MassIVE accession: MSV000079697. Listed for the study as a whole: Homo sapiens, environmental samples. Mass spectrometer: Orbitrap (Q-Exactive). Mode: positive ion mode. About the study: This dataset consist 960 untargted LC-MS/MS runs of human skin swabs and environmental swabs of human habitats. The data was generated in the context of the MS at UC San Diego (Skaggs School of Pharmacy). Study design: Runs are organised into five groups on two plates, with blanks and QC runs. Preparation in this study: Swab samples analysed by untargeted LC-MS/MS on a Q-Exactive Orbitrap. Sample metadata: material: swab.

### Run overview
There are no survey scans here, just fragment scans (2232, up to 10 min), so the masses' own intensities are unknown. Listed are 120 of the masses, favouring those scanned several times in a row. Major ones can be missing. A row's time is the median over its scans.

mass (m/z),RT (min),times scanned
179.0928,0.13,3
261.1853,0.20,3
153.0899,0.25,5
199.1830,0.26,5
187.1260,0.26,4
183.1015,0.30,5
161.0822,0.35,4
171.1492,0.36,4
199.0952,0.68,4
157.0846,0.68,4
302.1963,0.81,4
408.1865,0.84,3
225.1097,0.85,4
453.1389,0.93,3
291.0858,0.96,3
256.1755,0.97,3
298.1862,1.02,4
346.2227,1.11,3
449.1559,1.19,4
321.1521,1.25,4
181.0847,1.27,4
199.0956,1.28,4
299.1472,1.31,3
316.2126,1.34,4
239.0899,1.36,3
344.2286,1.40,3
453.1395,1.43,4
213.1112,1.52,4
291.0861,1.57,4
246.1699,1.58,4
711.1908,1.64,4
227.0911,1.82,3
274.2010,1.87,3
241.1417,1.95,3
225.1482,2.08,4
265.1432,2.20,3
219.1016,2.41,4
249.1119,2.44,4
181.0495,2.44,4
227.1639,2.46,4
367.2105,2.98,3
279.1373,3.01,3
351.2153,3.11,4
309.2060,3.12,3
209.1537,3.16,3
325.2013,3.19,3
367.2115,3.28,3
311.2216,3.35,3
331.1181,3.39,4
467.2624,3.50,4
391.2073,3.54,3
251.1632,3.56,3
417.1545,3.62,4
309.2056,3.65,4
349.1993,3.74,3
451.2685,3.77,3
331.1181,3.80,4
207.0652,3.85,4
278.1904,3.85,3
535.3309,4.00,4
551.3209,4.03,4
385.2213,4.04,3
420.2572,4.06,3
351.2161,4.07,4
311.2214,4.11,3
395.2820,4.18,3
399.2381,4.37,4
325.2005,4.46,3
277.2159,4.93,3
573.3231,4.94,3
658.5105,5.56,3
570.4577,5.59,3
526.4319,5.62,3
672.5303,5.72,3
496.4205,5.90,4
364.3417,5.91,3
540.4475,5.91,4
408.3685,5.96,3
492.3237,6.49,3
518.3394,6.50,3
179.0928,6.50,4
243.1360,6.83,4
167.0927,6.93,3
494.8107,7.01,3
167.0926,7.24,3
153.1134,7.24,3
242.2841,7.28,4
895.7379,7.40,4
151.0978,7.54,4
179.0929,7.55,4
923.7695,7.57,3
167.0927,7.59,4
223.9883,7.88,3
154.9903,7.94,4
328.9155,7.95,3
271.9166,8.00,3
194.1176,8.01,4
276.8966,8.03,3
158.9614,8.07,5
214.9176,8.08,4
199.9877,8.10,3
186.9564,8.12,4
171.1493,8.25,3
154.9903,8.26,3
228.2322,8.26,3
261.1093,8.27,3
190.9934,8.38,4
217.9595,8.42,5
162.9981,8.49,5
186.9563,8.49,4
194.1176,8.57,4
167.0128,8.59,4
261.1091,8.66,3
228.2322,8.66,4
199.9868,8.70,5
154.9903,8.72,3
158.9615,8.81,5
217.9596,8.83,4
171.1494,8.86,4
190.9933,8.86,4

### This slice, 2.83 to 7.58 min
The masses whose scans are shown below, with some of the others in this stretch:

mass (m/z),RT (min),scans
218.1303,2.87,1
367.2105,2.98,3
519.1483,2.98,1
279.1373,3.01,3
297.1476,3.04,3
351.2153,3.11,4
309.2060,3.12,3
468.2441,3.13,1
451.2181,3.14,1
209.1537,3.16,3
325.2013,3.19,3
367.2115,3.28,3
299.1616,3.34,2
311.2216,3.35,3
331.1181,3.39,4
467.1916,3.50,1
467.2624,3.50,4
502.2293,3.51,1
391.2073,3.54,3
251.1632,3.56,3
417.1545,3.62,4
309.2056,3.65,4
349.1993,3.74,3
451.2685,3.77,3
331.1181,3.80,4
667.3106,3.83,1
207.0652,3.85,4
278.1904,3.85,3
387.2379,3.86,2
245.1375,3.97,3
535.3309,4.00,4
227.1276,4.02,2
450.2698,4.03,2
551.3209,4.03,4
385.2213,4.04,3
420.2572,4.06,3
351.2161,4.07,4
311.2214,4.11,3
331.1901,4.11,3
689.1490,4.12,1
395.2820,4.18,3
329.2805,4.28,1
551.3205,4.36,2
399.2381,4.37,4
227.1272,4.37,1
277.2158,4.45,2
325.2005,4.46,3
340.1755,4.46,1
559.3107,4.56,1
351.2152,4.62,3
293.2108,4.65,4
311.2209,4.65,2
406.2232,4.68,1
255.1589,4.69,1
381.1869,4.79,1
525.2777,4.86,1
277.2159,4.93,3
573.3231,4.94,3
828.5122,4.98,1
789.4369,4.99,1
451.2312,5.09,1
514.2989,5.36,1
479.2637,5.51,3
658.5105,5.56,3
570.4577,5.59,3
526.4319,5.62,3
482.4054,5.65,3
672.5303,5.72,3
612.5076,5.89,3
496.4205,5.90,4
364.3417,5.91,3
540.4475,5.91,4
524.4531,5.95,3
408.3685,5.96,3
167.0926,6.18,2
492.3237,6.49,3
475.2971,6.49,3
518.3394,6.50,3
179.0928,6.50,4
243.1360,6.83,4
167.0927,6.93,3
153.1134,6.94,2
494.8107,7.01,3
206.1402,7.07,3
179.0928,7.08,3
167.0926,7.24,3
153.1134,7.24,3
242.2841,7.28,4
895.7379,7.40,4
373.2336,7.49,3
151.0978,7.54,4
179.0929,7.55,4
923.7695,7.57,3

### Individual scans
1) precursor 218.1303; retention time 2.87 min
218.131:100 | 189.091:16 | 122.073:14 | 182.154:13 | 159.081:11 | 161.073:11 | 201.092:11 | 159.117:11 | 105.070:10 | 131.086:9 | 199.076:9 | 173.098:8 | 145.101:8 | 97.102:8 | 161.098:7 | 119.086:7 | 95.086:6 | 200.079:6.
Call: Losses from the precursor: HCl to 182.154. Fragments with one fitting formula: 159.117 C12H15+, 145.101 C11H13+, 131.086 C10H11+, 119.086 C9H11+, 105.070 C8H9+, 97.102 C7H13+, 95.086 C7H11+.

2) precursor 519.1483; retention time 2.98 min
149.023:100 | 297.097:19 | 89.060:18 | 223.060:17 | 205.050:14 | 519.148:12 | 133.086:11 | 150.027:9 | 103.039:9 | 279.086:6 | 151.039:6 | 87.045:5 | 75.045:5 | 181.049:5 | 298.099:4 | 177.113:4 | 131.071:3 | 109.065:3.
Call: Ion C23H28NaO12+, likely [M+Na]+ of C23H28O12; structure open. Confidence 0.91. Class: Tannins. Another ion of the same compound would help confirm this.
Peak assignments:
75.045 = C3H7O2+
87.045 = C4H7O2+
89.060 = C4H9O2+
103.039 = C4H7O3+
133.086 = C6H13O3+
149.023 = C8H5O3+
151.039 = C8H7O3+
181.049 = C9H9O4+
205.050 = C11H9O4+
223.060 = C11H11O5+
279.086 = C14H15O6+
297.097 = C14H17O7+
519.148 = C23H28NaO12+ precursor

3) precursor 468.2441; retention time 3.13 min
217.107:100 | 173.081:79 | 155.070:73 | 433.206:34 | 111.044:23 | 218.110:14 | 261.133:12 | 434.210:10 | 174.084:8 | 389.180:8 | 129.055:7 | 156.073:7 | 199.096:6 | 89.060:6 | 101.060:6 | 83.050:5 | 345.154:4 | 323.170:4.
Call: Ion C20H38NO11+, likely [M+NH4]+ of C20H34O11; structure open. Confidence 0.97. Class: Carboxylic acids and derivatives.
Peak assignments:
83.050 = C5H7O+
89.060 = C4H9O2+
101.060 = C5H9O2+
111.044 = C6H7O2+
129.055 = C6H9O3+
155.070 = C8H11O3+
173.081 = C8H13O4+
199.096 = C10H15O4+
217.107 = C10H17O5+
261.133 = C12H21O6+
389.180 = C18H29O9+
433.206 = C20H33O10+
Candidates for C20H34O11 [M+NH4]+, with the chance of each:
O=C(O)CCCCC(=O)OCCOCCOCCOCCOC(=O)CCCCC(=O)O: 7%
O=C(CCCCC(=O)OCCOCCOC(=O)CCCCC(=O)OCCO)OCCO (in silico): 5%
other: 88%

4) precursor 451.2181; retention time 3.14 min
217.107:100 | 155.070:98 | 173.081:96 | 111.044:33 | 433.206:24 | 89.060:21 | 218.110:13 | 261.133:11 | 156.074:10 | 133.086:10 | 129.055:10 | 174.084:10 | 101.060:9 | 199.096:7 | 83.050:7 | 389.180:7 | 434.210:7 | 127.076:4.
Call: Comes out with scan 3, and the two masses fit one molecule, C20H34O11, as [M+NH4]+ there and [M+H]+ here. That would make the ion C20H35O11+.
Peak assignments:
83.050 = C5H7O+
89.060 = C4H9O2+
101.060 = C5H9O2+
111.044 = C6H7O2+
127.076 = C7H11O2+
129.055 = C6H9O3+
133.086 = C6H13O3+
155.070 = C8H11O3+
173.081 = C8H13O4+
199.096 = C10H15O4+
217.107 = C10H17O5+
261.133 = C12H21O6+
389.180 = C18H29O9+
433.206 = C20H33O10+
Candidates for C20H34O11 [M+H]+, with the chance of each:
O=C(O)CCCCC(=O)OCCOCCOC(=O)CCCCC(=O)OCCOCCO (in silico): 8%
O=C(CCCCC(=O)OCCOCCOC(=O)CCCCC(=O)OCCO)OCCO (in silico): 6%
other: 86%

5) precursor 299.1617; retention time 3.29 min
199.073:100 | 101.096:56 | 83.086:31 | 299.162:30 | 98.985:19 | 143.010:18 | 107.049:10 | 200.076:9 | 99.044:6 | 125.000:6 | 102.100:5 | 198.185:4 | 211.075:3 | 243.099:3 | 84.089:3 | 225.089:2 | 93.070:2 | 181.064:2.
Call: [M+H]+ of C12H27O6P. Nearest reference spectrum Bis(2-butoxyethyl) hydrogen phosphate, O(CCCC)CCOP(=O)(O)OCCOCCCC; the fit is partial, so an isomer is as likely.
Peak assignments:
83.086 = C6H11+
98.985 = H4O4P+
101.096 = C6H13O+
143.010 = C2H8O5P+
199.073 = C6H16O5P+
243.099 = C8H20O6P+
299.162 = C12H28O6P+ precursor

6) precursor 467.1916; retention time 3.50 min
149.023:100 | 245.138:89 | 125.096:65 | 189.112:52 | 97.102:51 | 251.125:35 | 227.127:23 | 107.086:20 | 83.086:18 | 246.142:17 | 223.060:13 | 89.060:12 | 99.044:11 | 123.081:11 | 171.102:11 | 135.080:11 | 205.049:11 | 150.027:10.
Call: Candidate ion formulas, none certain: C23H31O10+, score 0.88. If right, neutral C23H30O10, [M+H]+. Under C23H31O10+: assigned product ions: 245.138 C12H21O5+, 227.127 C12H19O4+, 223.060 C11H11O5+, 205.049 C11H9O4+, 189.112 C9H17O4+, 171.102 C9H15O3+, 149.023 C8H5O3+, 107.086 C8H11+, 99.044 C5H7O2+, 97.102 C7H13+, 89.060 C4H9O2+, 83.086 C6H11+.

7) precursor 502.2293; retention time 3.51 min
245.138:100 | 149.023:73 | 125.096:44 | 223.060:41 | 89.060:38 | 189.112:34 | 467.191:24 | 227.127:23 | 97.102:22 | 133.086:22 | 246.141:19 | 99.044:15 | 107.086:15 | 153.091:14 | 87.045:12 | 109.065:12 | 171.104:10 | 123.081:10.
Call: Ion C23H36NO11+, likely [M+NH4]+ of C23H32O11; structure open. Confidence 0.98.
Peak assignments:
87.045 = C4H7O2+
89.060 = C4H9O2+
97.102 = C7H13+
99.044 = C5H7O2+
107.086 = C8H11+
109.065 = C7H9O+
133.086 = C6H13O3+
149.023 = C8H5O3+
153.091 = C9H13O2+
171.104 = C12H13N+•
189.112 = C9H17O4+
223.060 = C11H11O5+
227.127 = C12H19O4+
245.138 = C12H21O5+
467.191 = C23H31O10+

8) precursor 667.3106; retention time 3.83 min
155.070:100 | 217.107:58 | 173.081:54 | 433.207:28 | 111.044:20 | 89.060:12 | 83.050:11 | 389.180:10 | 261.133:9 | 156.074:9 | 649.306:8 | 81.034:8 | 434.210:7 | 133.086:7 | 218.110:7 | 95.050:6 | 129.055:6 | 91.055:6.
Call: Candidate ion formulas, none certain: C37H47O11+, score 0.75. If right, neutral C37H46O11, [M+H]+. Under C37H47O11+: peaks explained: 433.207 C20H33O10+, 389.180 C18H29O9+, 261.133 C12H21O6+, 217.107 C10H17O5+, 173.081 C8H13O4+, 155.070 C8H11O3+, 129.055 C6H9O3+, 111.044 C6H7O2+, 95.050 C6H7O+, 91.055 C7H7+, 83.050 C5H7O+, 81.034 C5H5O+.

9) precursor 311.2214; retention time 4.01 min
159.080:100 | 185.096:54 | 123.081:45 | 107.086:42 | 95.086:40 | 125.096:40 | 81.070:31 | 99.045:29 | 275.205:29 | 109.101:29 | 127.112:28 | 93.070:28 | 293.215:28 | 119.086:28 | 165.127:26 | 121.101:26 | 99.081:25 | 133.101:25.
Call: Composition C18H31O4+; not identified further. Confidence 1.00.
Peak assignments:
81.070 = C6H9+
93.070 = C7H9+
95.086 = C7H11+
99.045 = C5H7O2+
99.081 = C6H11O+
107.086 = C8H11+
109.101 = C8H13+
119.086 = C9H11+
121.101 = C9H13+
127.112 = C8H15O+
133.101 = C10H13+
159.080 = C11H11O+
165.127 = C11H17O+

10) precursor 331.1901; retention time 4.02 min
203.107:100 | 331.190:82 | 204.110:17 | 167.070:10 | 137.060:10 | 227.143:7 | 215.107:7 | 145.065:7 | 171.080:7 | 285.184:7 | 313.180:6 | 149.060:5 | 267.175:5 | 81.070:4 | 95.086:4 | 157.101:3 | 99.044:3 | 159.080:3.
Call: Composition C20H27O4+; not identified further. Confidence 1.00. Class: Prenol lipids.
Peak assignments:
81.070 = C6H9+
137.060 = C8H9O2+
145.065 = C10H9O+
149.060 = C9H9O2+
167.070 = C9H11O3+
171.080 = C12H11O+
203.107 = C13H15O2+
215.107 = C14H15O2+
227.143 = C16H19O+
267.175 = C19H23O+
285.184 = C19H25O2+
313.180 = C20H25O3+
331.190 = C20H27O4+ precursor

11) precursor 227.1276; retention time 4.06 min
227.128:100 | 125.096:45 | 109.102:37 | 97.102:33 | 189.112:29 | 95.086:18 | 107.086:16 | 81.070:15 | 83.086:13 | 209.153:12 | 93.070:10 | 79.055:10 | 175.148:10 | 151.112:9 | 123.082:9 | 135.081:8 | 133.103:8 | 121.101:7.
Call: Composition C12H19O4+; not identified further. May be an in-source fragment. Confidence 0.99.
Peak assignments:
79.055 = C6H7+
81.070 = C6H9+
83.086 = C6H11+
93.070 = C7H9+
95.086 = C7H11+
97.102 = C7H13+
107.086 = C8H11+
109.102 = C8H13+
121.101 = C9H13+
151.112 = C10H15O+
189.112 = C9H17O4+
227.128 = C12H19O4+ precursor

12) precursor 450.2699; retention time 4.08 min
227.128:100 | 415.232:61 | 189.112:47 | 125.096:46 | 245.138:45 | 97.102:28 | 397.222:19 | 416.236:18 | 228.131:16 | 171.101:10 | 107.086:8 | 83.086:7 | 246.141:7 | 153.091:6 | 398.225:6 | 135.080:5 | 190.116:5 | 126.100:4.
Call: Ion formula probably C21H40NO9+.
Peak assignments:
83.086 = C6H11+
97.102 = C7H13+
107.086 = C8H11+
153.091 = C9H13O2+
171.101 = C9H15O3+
189.112 = C9H17O4+
227.128 = C12H19O4+
245.138 = C12H21O5+
397.222 = C21H33O7+
415.232 = C21H35O8+

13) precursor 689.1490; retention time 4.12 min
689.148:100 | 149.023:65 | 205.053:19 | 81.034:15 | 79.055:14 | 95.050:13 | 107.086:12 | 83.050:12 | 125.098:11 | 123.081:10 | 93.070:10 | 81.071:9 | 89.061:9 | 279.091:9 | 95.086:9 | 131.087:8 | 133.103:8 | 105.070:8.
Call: Ion C33H30NaO15+, likely [M+Na]+ of C33H30O15; structure open. Another ion of the same compound would help confirm this. Confidence 0.89.
Peak assignments:
79.055 = C6H7+
81.034 = C5H5O+
83.050 = C5H7O+
93.070 = C7H9+
95.050 = C6H7O+
95.086 = C7H11+
105.070 = C8H9+
107.086 = C8H11+
149.023 = C8H5O3+
689.148 = C33H30NaO15+ precursor

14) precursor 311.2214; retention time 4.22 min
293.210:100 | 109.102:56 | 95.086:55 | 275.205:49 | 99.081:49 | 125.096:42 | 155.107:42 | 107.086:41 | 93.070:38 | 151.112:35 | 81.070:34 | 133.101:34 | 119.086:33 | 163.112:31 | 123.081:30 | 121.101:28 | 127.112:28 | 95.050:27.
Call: Composition C18H31O4+; not identified further. Confidence 1.00. Class: Fatty Acyls.
Peak assignments:
81.070 = C6H9+
93.070 = C7H9+
95.050 = C6H7O+
95.086 = C7H11+
99.081 = C6H11O+
107.086 = C8H11+
109.102 = C8H13+
119.086 = C9H11+
121.101 = C9H13+
127.112 = C8H15O+
133.101 = C10H13+
151.112 = C10H15O+
155.107 = C9H15O2+
163.112 = C11H15O+
293.210 = C18H29O3+

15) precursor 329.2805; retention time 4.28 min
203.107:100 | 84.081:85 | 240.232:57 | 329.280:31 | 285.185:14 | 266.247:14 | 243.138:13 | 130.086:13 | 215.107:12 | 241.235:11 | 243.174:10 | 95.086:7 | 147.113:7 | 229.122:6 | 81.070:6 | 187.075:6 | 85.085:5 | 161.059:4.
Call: Ion formula probably C18H37N2O3+. Confidence 0.58. Class: Carboxylic acids and derivatives.
Peak assignments:
81.070 = C6H9+
84.081 = C5H10N+
95.086 = C7H11+
130.086 = C6H12NO2+
147.113 = C6H15N2O2+
240.232 = C15H30NO+
266.247 = C17H32NO+
329.280 = C18H37N2O3+ precursor
Candidates for C18H36N2O3 [M+H]+, with the chance of each:
Lauroyl Lysine, CCCCCCCCCCCC(=O)NCCCCC(N)C(=O)O: 14%
Lys-C12:0, CCCCCCCCCCCC(=O)NC(CCCCN)C(=O)O: 9%
other: 77%

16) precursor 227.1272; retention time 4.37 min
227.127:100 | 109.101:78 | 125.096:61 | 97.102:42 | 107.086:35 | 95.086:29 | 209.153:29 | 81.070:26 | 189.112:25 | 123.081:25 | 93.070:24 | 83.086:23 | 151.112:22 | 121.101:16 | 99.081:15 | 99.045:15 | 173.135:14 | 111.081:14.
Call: Composition C12H19O4+; not identified further. Confidence 0.99.
Peak assignments:
81.070 = C6H9+
83.086 = C6H11+
93.070 = C7H9+
95.086 = C7H11+
97.102 = C7H13+
99.045 = C5H7O2+
99.081 = C6H11O+
107.086 = C8H11+
109.101 = C8H13+
111.081 = C7H11O+
121.101 = C9H13+
151.112 = C10H15O+
189.112 = C9H17O4+
227.127 = C12H19O4+ precursor

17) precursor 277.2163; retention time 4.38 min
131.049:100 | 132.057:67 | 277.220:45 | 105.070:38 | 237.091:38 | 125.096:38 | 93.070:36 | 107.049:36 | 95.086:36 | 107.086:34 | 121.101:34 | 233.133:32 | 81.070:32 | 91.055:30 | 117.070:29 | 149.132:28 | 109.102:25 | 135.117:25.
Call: Composition C18H29O2+; not identified further. Confidence 1.00.
Peak assignments:
81.070 = C6H9+
91.055 = C7H7+
93.070 = C7H9+
95.086 = C7H11+
105.070 = C8H9+
107.049 = C7H7O+
107.086 = C8H11+
109.102 = C8H13+
117.070 = C9H9+
121.101 = C9H13+
131.049 = C9H7O+
132.057 = C9H8O+•
135.117 = C10H15+
149.132 = C11H17+
277.220 = C18H29O2+ precursor

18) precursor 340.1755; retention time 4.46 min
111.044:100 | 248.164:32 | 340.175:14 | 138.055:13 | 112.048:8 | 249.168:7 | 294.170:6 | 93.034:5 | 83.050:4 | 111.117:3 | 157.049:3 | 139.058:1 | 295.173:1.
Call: Ion C17H26NO6+, likely [M+H]+ of C17H25NO6; structure open. Confidence 0.73.
Peak assignments:
83.050 = C5H7O+
93.034 = C6H5O+
111.044 = C6H7O2+
138.055 = C7H8NO2+
248.164 = C15H22NO2+
294.170 = C16H24NO4+
340.175 = C17H26NO6+ precursor

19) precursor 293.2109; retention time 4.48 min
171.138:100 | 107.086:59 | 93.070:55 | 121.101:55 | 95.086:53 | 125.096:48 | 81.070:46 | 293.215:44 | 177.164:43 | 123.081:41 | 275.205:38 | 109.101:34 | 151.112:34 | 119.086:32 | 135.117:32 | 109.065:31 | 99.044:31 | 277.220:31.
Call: Composition C18H29O3+; not identified further. Confidence 1.00.
Peak assignments:
81.070 = C6H9+
93.070 = C7H9+
95.086 = C7H11+
99.044 = C5H7O2+
107.086 = C8H11+
109.065 = C7H9O+
109.101 = C8H13+
119.086 = C9H11+
121.101 = C9H13+
135.117 = C10H15+
151.112 = C10H15O+
171.138 = C10H19O2+
177.164 = C13H21+
293.215 = C18H29O3+ precursor

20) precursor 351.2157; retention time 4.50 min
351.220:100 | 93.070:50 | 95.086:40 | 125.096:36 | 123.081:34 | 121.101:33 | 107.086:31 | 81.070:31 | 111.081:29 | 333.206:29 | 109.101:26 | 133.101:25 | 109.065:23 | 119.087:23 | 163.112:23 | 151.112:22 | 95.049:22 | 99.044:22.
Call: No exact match. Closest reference: FA 18:3;O2 ([M+H-H2O]+ 293.2111), shifted by +58.0055 (+C2H2O2). That gives C20H31O5+. The formula is firmer than the structure.
Peak assignments:
81.070 = C6H9+
93.070 = C7H9+
95.049 = C6H7O+
95.086 = C7H11+
107.086 = C8H11+
109.065 = C7H9O+
109.101 = C8H13+
111.081 = C7H11O+
121.101 = C9H13+
133.101 = C10H13+
151.112 = C10H15O+
163.112 = C11H15O+
333.206 = C20H29O4+
351.220 = C20H31O5+ precursor

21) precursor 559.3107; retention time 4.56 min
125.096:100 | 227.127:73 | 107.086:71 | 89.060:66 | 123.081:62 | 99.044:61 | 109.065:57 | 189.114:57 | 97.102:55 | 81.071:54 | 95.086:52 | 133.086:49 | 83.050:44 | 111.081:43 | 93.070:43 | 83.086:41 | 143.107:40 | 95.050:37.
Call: Ion C28H47O11+; neutral C28H46O11, RDBE 6; structure open.
Peak assignments:
81.071 = C6H9+
83.050 = C5H7O+
83.086 = C6H11+
89.060 = C4H9O2+
93.070 = C7H9+
95.050 = C6H7O+
95.086 = C7H11+
97.102 = C7H13+
99.044 = C5H7O2+
107.086 = C8H11+
109.065 = C7H9O+
111.081 = C7H11O+
133.086 = C6H13O3+
143.107 = C8H15O2+
227.127 = C12H19O4+

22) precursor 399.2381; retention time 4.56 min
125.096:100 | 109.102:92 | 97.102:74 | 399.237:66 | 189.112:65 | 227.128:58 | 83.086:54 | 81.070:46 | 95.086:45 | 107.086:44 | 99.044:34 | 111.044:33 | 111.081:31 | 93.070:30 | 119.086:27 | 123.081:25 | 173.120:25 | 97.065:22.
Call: Composition C21H35O7+; not identified further. Confidence 0.94.
Peak assignments:
81.070 = C6H9+
83.086 = C6H11+
93.070 = C7H9+
95.086 = C7H11+
97.065 = C6H9O+
97.102 = C7H13+
99.044 = C5H7O2+
107.086 = C8H11+
109.102 = C8H13+
111.044 = C6H7O2+
111.081 = C7H11O+
119.086 = C9H11+
189.112 = C9H17O4+
227.128 = C12H19O4+
399.237 = C21H35O7+ precursor

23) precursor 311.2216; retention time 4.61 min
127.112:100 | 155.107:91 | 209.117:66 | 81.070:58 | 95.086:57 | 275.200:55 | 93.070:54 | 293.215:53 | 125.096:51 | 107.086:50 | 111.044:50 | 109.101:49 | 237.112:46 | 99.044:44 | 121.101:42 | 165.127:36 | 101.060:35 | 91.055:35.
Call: Composition C18H31O4+; not identified further. Confidence 1.00.
Peak assignments:
81.070 = C6H9+
91.055 = C7H7+
93.070 = C7H9+
95.086 = C7H11+
99.044 = C5H7O2+
101.060 = C5H9O2+
107.086 = C8H11+
109.101 = C8H13+
111.044 = C6H7O2+
121.101 = C9H13+
127.112 = C8H15O+
155.107 = C9H15O2+
165.127 = C11H17O+
209.117 = C12H17O3+
275.200 = C18H27O2+

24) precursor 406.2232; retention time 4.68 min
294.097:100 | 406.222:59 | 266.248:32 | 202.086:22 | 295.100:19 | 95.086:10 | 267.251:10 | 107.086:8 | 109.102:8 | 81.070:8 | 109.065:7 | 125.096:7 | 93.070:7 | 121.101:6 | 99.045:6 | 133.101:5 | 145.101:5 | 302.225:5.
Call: Candidate ion formulas, none certain: C22H32NO6+, score 0.50. Under C22H32NO6+: fragment formulas: 294.097 C14H16NO6+, 202.086 C12H12NO2+, 145.101 C11H13+, 133.101 C10H13+, 121.101 C9H13+, 109.102 C8H13+, 109.065 C7H9O+, 107.086 C8H11+, 99.045 C5H7O2+, 95.086 C7H11+, 93.070 C7H9+, 81.070 C6H9+.

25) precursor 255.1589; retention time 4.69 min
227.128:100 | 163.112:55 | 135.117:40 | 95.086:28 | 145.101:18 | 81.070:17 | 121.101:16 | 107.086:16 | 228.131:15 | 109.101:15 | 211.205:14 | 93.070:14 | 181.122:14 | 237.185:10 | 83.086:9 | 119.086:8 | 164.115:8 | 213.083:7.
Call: Ion C14H23O4+, likely [M+H]+ of C14H22O4; structure open. Confidence 0.98.
Peak assignments:
81.070 = C6H9+
83.086 = C6H11+
93.070 = C7H9+
95.086 = C7H11+
107.086 = C8H11+
109.101 = C8H13+
119.086 = C9H11+
121.101 = C9H13+
135.117 = C10H15+
145.101 = C11H13+
163.112 = C11H15O+
181.122 = C11H17O2+
227.128 = C12H19O4+

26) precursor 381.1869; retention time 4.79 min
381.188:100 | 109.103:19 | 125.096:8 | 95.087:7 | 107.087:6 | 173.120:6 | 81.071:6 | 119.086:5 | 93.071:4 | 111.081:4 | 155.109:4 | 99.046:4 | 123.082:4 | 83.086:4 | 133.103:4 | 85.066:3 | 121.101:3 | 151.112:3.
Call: Composition C18H30NaO7+; not identified further. Another ion of the same compound would help confirm this.

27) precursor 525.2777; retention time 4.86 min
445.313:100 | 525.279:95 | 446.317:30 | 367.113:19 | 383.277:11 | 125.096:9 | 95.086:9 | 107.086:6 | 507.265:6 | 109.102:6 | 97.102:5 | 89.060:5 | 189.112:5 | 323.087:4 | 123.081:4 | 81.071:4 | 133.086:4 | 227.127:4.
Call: [M+Na]+ of C22H47O10P; a weak lead is CCCCCCCCCCOCCOCCOCCOCCOCCOCCOP(=O)(O)O or something close to it. Confidence 0.60.
Peak assignments:
89.060 = C4H9O2+
95.086 = C7H11+
97.102 = C7H13+
107.086 = C8H11+
109.102 = C8H13+
189.112 = C9H17O4+
323.087 = C10H21NaO8P+
367.113 = C12H25NaO9P+
383.277 = C20H40NaO5+
445.313 = C22H46NaO7+
525.279 = C22H47NaO10P+ precursor

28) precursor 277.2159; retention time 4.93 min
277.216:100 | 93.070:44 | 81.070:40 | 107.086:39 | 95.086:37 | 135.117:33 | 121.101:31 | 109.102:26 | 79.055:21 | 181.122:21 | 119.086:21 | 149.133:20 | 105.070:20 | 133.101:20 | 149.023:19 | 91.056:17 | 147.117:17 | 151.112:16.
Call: Composition C18H29O2+; not identified further. May be an in-source fragment. Confidence 1.00.
Peak assignments:
79.055 = C6H7+
81.070 = C6H9+
93.070 = C7H9+
95.086 = C7H11+
105.070 = C8H9+
107.086 = C8H11+
109.102 = C8H13+
119.086 = C9H11+
121.101 = C9H13+
133.101 = C10H13+
135.117 = C10H15+
147.117 = C11H15+
149.133 = C11H17+
151.112 = C10H15O+
181.122 = C11H17O2+
277.216 = C18H29O2+ precursor

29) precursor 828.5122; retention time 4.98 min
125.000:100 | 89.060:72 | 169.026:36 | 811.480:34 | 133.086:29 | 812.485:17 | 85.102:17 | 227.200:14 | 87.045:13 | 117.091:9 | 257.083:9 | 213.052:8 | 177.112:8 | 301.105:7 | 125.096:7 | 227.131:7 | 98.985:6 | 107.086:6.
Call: Fragments with one fitting formula: 133.086 C6H13O3+, 117.091 C6H13O2+, 107.086 C8H11+, 89.060 C4H9O2+, 87.045 C4H7O2+, 85.102 C6H13+. Possible markers: 133.086 (polyethylene glycol unit), 89.060 (polyethylene glycol unit).

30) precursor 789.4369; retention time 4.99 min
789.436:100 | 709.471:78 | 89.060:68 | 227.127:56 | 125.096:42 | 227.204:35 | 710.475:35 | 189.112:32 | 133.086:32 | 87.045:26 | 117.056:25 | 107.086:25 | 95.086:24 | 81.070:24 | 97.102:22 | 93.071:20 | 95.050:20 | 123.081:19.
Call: Losses from the precursor: HPO3 to 709.471. Fragments with one fitting formula: 133.086 C6H13O3+, 107.086 C8H11+, 97.102 C7H13+, 95.086 C7H11+, 95.050 C6H7O+, 89.060 C4H9O2+, 87.045 C4H7O2+, 81.070 C6H9+. Possible markers: 133.086 (polyethylene glycol unit), 89.060 (polyethylene glycol unit).

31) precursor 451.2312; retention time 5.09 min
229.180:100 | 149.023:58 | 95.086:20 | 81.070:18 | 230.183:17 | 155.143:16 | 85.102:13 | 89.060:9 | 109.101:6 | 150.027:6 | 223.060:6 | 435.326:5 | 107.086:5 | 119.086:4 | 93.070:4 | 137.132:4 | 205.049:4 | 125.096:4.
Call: Fragments with one fitting formula: 109.101 C8H13+, 95.086 C7H11+, 89.060 C4H9O2+, 85.102 C6H13+, 81.070 C6H9+. Candidate ion formulas, none certain: C24H35O8+, score 0.31.

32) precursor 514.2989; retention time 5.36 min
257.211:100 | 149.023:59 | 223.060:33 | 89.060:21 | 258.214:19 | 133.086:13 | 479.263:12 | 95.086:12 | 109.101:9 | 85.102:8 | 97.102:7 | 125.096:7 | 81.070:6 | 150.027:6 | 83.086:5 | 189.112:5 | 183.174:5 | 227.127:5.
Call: Losses from the precursor: H2O + NH3 to 479.263. Fragments with one fitting formula: 133.086 C6H13O3+, 109.101 C8H13+, 97.102 C7H13+, 95.086 C7H11+, 89.060 C4H9O2+, 85.102 C6H13+, 83.086 C6H11+, 81.070 C6H9+. Possible markers: 89.060 (polyethylene glycol unit). Candidate ion formulas, none certain: C26H44NO9+, score 0.21; C24H45NNaO9+, score 0.15.

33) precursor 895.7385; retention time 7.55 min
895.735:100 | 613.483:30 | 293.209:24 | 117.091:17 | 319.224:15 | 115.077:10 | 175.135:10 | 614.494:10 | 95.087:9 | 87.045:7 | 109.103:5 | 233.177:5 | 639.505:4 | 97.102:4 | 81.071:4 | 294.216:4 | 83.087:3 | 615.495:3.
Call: Ion formula probably C55H100NaO7+. Another ion of the same compound would help confirm this. Confidence 0.52.
Peak assignments:
117.091 = C6H13O2+
293.209 = C16H30NaO3+
319.224 = C18H32NaO3+
614.494 = C39H66O5+•
895.735 = C55H100NaO7+ precursor

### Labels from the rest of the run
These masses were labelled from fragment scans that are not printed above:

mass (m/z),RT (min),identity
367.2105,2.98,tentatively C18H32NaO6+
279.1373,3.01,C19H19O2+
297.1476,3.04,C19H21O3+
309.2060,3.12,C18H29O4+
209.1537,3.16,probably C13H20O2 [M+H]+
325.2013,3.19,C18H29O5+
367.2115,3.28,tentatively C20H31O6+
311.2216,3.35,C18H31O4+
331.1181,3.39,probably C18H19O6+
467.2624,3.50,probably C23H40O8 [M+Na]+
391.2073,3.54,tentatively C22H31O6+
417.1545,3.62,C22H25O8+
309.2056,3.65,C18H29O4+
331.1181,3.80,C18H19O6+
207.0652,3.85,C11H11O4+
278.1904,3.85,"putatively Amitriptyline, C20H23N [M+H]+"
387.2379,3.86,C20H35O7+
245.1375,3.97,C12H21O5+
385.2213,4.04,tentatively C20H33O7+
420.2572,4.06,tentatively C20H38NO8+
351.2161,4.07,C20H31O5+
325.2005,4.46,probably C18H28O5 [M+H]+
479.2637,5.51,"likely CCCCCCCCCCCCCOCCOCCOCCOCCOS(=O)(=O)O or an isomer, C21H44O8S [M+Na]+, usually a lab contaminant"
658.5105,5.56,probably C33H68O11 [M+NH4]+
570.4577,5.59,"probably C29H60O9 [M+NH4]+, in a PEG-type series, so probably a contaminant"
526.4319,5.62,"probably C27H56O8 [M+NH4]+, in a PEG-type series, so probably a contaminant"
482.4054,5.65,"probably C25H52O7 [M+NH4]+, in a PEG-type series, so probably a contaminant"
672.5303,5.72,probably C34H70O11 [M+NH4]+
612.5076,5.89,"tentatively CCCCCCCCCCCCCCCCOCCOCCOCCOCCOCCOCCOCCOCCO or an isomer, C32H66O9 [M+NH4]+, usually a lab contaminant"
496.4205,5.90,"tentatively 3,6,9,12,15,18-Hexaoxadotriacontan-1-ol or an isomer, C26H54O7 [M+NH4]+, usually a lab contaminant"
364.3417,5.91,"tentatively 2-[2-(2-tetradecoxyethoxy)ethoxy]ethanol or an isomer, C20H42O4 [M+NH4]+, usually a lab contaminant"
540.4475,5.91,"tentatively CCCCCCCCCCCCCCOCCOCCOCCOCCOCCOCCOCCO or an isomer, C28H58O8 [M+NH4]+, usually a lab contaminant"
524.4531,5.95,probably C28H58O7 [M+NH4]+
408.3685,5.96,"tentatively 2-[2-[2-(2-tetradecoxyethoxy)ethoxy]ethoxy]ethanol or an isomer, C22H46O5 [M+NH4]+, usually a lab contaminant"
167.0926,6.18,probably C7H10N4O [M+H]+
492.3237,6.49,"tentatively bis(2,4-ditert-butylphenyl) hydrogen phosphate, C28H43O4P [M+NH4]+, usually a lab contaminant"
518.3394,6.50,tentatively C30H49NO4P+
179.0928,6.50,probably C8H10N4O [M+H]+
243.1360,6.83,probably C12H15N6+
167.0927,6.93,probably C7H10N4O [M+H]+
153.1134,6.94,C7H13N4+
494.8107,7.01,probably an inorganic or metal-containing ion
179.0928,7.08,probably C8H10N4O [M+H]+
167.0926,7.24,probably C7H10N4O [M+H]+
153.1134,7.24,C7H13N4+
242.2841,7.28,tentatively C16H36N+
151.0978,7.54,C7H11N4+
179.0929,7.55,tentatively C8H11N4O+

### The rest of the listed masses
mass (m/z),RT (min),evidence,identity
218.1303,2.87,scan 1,unknown
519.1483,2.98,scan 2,probably C23H28O12 [M+Na]+
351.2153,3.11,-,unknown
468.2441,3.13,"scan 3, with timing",probably [M+NH4]+ of the molecule that gives 451.2181 (C20H34O11)
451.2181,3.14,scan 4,probably C20H34O11 [M+H]+
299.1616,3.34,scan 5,"tentatively Bis(2-butoxyethyl) hydrogen phosphate or an isomer, C12H27O6P [M+H]+, usually a lab contaminant"
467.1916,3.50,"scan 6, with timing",probably [M+H-H2O]+ of the molecule that gives 502.2293 (C23H32O11)
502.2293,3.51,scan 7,probably C23H32O11 [M+NH4]+
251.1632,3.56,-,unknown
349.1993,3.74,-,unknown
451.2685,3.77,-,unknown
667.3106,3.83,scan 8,unknown
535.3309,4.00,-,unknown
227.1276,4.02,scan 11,C12H19O4+
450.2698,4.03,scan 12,tentatively C21H40NO9+
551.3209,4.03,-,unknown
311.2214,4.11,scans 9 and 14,C18H31O4+
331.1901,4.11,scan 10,C20H27O4+
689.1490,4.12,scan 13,probably C33H30O15 [M+Na]+
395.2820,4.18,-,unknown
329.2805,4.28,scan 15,tentatively C18H37N2O3+
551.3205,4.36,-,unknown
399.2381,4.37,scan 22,C21H35O7+
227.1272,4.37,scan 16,C12H19O4+
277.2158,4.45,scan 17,C18H29O2+
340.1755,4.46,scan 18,probably C17H25NO6 [M+H]+
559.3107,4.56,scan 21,C28H47O11+
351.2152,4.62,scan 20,C20H31O5+
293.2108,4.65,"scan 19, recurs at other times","C18H29O3+ (perhaps background, or a peak's tail)"
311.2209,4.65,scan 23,C18H31O4+
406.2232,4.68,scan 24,unknown
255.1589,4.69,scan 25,probably C14H22O4 [M+H]+
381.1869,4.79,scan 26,probably C18H30NaO7+
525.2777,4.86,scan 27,"tentatively CCCCCCCCCCOCCOCCOCCOCCOCCOCCOP(=O)(O)O or an isomer, C22H47O10P [M+Na]+, usually a lab contaminant"
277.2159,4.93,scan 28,C18H29O2+
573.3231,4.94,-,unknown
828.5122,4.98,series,"likely a PEG-type polymer or detergent, one of a series with steps of C2H4O"
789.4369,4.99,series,"likely a PEG-type polymer or detergent, one of a series with steps of C2H4O"
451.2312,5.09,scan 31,unknown
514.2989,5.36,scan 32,unknown
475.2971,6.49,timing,"probably [M+H]+ of the molecule that gives 492.3237 (C28H43O4P), usually a lab contaminant"
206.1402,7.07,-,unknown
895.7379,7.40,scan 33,tentatively C55H100NaO7+
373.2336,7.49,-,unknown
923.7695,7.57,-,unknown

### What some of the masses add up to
- At 3.14 min, 2 masses probably come from one molecule, C20H34O11: 451.2181 [M+H]+ and 468.2441 [M+NH4]+.
- At 3.51 min, 2 masses probably come from one molecule, C23H32O11: 502.2293 [M+NH4]+ and 467.1916 [M+H-H2O]+.
- At 6.49 min, 2 masses probably come from one molecule, tentatively bis(2,4-ditert-butylphenyl) hydrogen phosphate (C28H43O4P), usually a lab contaminant: 492.3237 [M+NH4]+ and 475.2971 [M+H]+.